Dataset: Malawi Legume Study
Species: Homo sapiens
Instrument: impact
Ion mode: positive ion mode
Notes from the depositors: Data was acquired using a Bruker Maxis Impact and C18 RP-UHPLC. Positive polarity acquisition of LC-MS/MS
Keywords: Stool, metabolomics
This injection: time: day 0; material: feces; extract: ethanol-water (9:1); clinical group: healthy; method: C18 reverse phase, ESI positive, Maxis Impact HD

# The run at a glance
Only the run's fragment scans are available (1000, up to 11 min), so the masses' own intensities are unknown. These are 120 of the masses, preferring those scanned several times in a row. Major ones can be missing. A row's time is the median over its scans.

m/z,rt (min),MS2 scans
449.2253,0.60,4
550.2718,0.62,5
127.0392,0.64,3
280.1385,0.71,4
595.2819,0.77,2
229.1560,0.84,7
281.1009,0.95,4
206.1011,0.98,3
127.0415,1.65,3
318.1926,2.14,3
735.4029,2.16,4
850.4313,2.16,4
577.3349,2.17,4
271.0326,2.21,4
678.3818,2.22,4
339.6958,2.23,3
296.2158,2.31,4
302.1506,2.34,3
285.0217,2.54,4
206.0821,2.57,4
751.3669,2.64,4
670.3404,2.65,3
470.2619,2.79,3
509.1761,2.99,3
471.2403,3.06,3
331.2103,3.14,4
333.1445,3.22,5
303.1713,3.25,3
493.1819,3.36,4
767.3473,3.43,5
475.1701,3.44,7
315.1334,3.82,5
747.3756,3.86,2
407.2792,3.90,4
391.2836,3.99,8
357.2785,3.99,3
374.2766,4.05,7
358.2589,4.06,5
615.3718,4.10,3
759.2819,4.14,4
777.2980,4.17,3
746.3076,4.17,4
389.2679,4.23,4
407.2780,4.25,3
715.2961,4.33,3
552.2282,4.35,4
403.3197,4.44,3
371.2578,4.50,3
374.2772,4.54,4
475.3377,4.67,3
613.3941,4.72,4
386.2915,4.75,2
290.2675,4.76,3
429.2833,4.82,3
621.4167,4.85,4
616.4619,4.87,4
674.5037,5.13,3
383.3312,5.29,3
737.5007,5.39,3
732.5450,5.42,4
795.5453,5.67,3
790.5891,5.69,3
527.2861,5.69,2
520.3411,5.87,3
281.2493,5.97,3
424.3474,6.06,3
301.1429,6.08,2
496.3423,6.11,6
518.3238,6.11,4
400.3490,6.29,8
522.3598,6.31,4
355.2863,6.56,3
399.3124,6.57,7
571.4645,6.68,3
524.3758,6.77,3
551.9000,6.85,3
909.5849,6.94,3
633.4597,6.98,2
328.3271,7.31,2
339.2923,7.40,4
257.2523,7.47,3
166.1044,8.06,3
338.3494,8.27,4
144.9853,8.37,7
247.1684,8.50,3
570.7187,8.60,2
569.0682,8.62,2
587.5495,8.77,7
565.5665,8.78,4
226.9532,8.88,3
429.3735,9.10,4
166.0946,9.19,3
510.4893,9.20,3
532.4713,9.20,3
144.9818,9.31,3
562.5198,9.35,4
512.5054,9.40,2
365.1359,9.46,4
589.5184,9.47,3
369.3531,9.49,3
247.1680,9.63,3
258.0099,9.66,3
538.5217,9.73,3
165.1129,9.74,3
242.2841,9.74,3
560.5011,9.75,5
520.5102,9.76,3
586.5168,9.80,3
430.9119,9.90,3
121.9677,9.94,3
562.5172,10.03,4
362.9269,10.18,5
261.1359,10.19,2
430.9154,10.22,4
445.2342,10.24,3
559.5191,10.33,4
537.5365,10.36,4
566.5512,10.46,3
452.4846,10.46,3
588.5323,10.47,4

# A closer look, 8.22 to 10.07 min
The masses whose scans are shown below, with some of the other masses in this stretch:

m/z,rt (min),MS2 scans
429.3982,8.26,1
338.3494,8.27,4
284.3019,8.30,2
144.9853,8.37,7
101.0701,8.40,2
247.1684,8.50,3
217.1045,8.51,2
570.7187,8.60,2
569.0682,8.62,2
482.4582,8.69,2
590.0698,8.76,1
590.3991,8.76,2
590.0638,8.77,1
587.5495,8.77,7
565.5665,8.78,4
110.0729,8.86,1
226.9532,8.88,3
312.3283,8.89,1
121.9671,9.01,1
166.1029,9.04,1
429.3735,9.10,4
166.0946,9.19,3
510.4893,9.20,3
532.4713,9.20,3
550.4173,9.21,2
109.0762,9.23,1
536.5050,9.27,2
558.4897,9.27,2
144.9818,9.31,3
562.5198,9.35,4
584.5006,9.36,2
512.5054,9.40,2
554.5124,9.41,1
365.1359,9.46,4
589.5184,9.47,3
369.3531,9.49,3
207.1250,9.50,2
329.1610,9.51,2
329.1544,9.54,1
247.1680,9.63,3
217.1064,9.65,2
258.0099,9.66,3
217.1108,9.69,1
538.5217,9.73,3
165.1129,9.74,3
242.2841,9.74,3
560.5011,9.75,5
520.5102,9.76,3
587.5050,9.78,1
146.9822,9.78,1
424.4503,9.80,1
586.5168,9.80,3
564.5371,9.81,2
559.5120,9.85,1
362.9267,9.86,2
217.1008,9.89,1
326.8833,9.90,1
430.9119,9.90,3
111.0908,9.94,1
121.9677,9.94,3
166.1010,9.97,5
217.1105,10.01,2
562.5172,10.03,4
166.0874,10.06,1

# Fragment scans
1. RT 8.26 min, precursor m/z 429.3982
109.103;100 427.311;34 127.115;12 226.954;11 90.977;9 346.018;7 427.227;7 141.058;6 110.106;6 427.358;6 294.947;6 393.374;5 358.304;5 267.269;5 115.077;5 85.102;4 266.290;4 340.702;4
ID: Tentative composition C26H53O4+. This ion alone may not settle the call.
Peak formulas, by exact mass:
- 85.102 C6H13+
- 109.103 C8H13+
- 115.077 C6H11O2+
- 267.269 C18H35O+
- 393.374 C26H49O2+

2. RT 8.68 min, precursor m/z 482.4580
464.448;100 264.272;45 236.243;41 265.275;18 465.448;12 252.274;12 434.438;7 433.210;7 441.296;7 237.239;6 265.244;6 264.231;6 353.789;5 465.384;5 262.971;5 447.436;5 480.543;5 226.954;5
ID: Tentative composition C30H60NO3+. This ion alone may not settle the call.
Peak formulas, by exact mass:
- 264.231 C17H30NO+
- 264.272 C18H34N+
- 434.438 C29H56NO+
- 464.448 C30H58NO2+

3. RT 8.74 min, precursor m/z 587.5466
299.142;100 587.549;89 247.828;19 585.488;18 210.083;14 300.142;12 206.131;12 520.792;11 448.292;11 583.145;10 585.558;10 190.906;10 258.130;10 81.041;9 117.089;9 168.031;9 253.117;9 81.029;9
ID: Tentative composition C36H72N2NaO2+. This ion alone may not settle the call.

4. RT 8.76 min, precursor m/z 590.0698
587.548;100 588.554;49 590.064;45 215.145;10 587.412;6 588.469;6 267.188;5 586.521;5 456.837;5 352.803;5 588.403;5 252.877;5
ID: Reads as inorganic or metal-containing ion. This scan alone may not settle the call.

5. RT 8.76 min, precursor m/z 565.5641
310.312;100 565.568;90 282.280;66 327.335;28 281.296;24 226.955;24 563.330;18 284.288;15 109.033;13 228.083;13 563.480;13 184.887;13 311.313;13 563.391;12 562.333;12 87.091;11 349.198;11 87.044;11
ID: Tentatively N-[2-(hexadecanoylamino)ethyl]octadecanamide, CCCCCCCCCCCCCCCCCC(=O)NCCNC(=O)CCCCCCCCCCCCCCC or a related isomer (C36H72N2O2, [M+H]+). This scan alone may not settle the call.
Peak formulas, by exact mass:
- 87.044 C4H7O2+
- 87.091 C4H11N2+
- 281.296 C18H37N2+
- 282.280 C18H36NO+
- 310.312 C20H40NO+
- 327.335 C20H43N2O+
- 565.568 C36H73N2O2+ precursor

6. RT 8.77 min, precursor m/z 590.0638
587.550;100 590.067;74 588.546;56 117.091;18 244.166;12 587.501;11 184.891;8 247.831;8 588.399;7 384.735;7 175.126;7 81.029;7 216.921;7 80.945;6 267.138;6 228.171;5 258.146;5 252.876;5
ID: Reads as inorganic or metal-containing ion. This scan alone may not settle the call.

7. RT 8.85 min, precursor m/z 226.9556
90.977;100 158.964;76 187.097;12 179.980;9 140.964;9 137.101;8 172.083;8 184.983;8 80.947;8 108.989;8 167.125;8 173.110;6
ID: Reads as inorganic or metal-containing ion.

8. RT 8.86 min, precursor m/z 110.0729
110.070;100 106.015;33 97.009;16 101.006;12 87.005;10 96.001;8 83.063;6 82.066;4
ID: Precursor loses HCN to 83.063. By mass alone: 82.066 C5H8N+. No confident formula. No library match.

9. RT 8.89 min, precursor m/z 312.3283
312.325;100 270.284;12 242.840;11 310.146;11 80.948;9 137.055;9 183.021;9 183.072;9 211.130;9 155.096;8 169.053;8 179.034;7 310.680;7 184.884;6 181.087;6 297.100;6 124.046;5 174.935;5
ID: Tentative composition C20H42NO+. This scan alone may not settle the call.

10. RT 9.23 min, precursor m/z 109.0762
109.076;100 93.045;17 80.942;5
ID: Ion C6H9N2+, likely [M+H]+ of C6H8N2; structure open.
Peak formulas, by exact mass:
- 93.045 C5H5N2+
- 109.076 C6H9N2+ precursor
Structure candidates for C6H8N2 [M+H]+, most likely first:
- 2,3-dimethylpyrazine, Cc1nccnc1C, p=0.10
- not listed, p=0.90

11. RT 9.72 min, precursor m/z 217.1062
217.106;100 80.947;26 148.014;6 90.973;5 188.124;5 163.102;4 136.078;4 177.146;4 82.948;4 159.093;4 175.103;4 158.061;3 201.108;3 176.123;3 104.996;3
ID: Reads as inorganic or metal-containing ion. This scan alone may not settle the call.

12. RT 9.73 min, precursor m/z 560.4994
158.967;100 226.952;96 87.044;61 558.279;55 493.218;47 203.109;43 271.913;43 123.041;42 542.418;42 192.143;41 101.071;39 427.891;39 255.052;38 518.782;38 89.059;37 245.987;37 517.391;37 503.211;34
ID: Tentative composition C36H66NO3+. This scan alone may not settle the call.

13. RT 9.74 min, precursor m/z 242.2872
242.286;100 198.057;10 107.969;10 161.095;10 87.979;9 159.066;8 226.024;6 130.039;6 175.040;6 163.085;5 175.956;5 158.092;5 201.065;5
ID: Tentative composition C16H36N+. This scan alone may not settle the call.

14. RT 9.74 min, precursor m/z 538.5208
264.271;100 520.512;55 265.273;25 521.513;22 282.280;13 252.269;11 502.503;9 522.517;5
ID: Cer 18:1;O2/16:0, C34H67NO3, [M+H]+; ceramide by its class-specific fragments.
Peak formulas, by exact mass:
- 252.269 C17H34N+
- 264.271 C18H34N+
- 282.280 C18H36NO+
- 502.503 C34H64NO+
- 520.512 C34H66NO2+

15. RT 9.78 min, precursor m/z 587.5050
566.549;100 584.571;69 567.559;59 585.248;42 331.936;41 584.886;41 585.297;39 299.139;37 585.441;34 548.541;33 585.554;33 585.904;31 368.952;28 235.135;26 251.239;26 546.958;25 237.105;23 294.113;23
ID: Tentative composition C38H67O4+. This scan alone may not settle the call.

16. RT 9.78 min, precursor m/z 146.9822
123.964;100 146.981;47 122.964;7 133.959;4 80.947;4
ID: Reads as inorganic or metal-containing ion. This scan alone may not settle the call.

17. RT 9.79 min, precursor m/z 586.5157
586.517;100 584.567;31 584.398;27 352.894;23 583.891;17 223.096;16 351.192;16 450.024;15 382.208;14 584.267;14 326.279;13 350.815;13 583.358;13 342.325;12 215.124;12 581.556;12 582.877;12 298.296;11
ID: Ion formula C36H69NNaO3+; adduct and structure open. This ion alone may not settle the call. Some main peaks are unassigned, so the spectrum may be mixed.

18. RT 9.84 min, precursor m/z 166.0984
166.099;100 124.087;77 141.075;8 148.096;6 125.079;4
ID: Ion C8H12N3O+, likely [M+H]+ of C8H11N3O; structure open. This scan alone may not settle the call.
Peak formulas, by exact mass:
- 124.087 C6H10N3+
- 166.099 C8H12N3O+ precursor
Structure candidates for C8H11N3O [M+H]+, most likely first:
- N-(2,5-dimethylpyrimidin-4-yl)acetamide, CC(=O)Nc1nc(C)ncc1C (in silico), p=0.08
- CC(=O)Nc1cnc(C)nc1C (in silico), p=0.04
- CC(=O)Nc1nc(C)cnc1C (in silico), p=0.03
- not listed, p=0.85

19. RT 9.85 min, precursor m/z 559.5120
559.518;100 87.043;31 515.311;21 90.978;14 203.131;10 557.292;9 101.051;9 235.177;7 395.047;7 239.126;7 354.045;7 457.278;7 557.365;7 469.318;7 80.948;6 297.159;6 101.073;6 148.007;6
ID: By mass alone: 101.073 C4H9N2O+, 87.043 C4H7O2+. No confident formula. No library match.

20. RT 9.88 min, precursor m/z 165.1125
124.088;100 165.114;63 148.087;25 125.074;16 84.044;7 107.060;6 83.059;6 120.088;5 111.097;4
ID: Tentative composition C8H13N4+. This scan alone may not settle the call.
Peak formulas, by exact mass:
- 83.059 C4H7N2+
- 107.060 C6H7N2+
- 124.088 C6H10N3+
- 148.087 C8H10N3+
- 165.114 C8H13N4+ precursor

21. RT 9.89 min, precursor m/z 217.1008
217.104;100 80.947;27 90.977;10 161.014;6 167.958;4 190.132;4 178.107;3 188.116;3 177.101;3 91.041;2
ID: Reads as inorganic or metal-containing ion. This scan alone may not settle the call.

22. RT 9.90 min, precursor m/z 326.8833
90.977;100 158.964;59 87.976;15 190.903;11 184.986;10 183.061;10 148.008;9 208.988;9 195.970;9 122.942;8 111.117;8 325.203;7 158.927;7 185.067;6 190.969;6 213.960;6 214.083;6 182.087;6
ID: Reads as inorganic or metal-containing ion. This scan alone may not settle the call.

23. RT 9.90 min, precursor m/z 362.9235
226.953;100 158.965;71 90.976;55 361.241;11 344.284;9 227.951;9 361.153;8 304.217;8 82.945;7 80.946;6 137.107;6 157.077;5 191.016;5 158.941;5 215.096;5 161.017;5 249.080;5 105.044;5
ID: Reads as salt cluster ion.

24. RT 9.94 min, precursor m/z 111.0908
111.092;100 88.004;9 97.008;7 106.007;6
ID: Tentative composition C6H11N2+. This scan alone may not settle the call.

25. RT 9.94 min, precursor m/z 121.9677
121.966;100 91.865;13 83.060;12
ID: Reads as inorganic or metal-containing ion. This scan alone may not settle the call.

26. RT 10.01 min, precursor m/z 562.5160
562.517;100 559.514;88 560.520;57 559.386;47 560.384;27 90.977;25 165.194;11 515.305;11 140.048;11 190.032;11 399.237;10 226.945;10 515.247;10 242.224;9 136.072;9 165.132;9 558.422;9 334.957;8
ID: Tentative composition C36H68NO3+. This scan alone may not settle the call. Some main peaks are unassigned, so the spectrum may be mixed.

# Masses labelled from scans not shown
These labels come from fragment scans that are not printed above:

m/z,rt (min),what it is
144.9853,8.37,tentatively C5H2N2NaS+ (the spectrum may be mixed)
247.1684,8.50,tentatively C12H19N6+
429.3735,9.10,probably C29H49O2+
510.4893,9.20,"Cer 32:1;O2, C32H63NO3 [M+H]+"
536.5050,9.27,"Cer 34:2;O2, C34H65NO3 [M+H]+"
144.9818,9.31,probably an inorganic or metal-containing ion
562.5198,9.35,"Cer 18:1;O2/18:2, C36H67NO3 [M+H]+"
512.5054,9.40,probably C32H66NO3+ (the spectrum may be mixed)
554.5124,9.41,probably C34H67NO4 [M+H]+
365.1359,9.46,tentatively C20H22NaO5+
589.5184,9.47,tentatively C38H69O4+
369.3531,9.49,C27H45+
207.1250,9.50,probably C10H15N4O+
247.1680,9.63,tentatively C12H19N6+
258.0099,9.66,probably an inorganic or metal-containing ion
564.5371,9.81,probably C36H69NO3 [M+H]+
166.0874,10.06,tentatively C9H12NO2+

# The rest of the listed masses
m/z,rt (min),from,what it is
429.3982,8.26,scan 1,tentatively C26H53O4+
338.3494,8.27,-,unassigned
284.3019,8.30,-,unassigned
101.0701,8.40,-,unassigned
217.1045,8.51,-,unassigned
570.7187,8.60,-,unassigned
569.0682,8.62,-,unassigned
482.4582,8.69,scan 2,tentatively C30H60NO3+
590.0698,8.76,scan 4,probably an inorganic or metal-containing ion
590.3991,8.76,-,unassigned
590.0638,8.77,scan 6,probably an inorganic or metal-containing ion
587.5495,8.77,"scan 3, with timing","probably [M+Na]+ of the molecule that gives 565.5665 (tentatively N-[2-(hexadecanoylamino)ethyl]octadecanamide or an isomer), usually a lab contaminant"
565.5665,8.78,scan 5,"tentatively N-[2-(hexadecanoylamino)ethyl]octadecanamide or an isomer, C36H72N2O2 [M+H]+, usually a lab contaminant"
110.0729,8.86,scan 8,unassigned
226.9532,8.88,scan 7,probably an inorganic or metal-containing ion
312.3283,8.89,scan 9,tentatively C20H42NO+
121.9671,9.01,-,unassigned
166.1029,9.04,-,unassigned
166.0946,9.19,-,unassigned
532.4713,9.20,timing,probably [M+Na]+ of the molecule that gives 510.4893 (Cer 32:1;O2)
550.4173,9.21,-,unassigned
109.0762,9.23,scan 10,probably C6H8N2 [M+H]+
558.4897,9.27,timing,probably [M+Na]+ of the molecule that gives 536.5050 (Cer 34:2;O2)
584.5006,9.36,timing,probably [M+Na]+ of the molecule that gives 562.5198 (Cer 18:1;O2/18:2)
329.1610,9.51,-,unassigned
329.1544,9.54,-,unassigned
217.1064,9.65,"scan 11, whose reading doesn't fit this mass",unassigned
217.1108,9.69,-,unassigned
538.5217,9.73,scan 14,"Cer 18:1;O2/16:0, C34H67NO3 [M+H]+"
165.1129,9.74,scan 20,tentatively C8H13N4+
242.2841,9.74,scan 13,tentatively C16H36N+
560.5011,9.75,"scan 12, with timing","tentatively C36H66NO3+, though it may just be [M+Na]+ of the molecule that gives 538.5217 (Cer 18:1;O2/16:0)"
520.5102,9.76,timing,probably [M+H-H2O]+ of the molecule that gives 538.5217 (Cer 18:1;O2/16:0)
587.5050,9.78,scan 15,tentatively C38H67O4+
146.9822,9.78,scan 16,probably an inorganic or metal-containing ion
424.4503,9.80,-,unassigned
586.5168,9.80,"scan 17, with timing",probably [M+Na]+ of the molecule that gives 564.5371 (C36H69NO3)
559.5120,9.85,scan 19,unassigned
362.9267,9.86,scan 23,probably a salt cluster ion
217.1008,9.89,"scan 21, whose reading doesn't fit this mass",unassigned
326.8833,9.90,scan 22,probably an inorganic or metal-containing ion
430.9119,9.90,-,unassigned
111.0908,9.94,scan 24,tentatively C6H11N2+
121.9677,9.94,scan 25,probably an inorganic or metal-containing ion
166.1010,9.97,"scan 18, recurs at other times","probably C8H11N3O [M+H]+ (perhaps background, or a peak's tail)"
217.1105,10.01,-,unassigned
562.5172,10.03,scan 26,tentatively C36H68NO3+ (the spectrum may be mixed)

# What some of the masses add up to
- At 8.78 min, 2 masses probably come from one molecule, tentatively N-[2-(hexadecanoylamino)ethyl]octadecanamide or an isomer (C36H72N2O2), usually a lab contaminant: 565.5665 [M+H]+ and 587.5495 [M+Na]+.
- At 9.20 min, 2 masses probably come from one molecule, Cer 32:1;O2 (C32H63NO3): 510.4893 [M+H]+ and 532.4713 [M+Na]+.
- At 9.27 min, 2 masses probably come from one molecule, Cer 34:2;O2 (C34H65NO3): 536.5050 [M+H]+ and 558.4897 [M+Na]+.
- At 9.35 min, 2 masses probably come from one molecule, Cer 18:1;O2/18:2 (C36H67NO3): 562.5198 [M+H]+ and 584.5006 [M+Na]+.
- At 9.73 min, 2 masses probably come from one molecule, Cer 18:1;O2/16:0 (C34H67NO3): 538.5217 [M+H]+ and 520.5102 [M+H-H2O]+.
- At 9.81 min, 2 masses probably come from one molecule, C36H69NO3: 564.5371 [M+H]+ and 586.5168 [M+Na]+.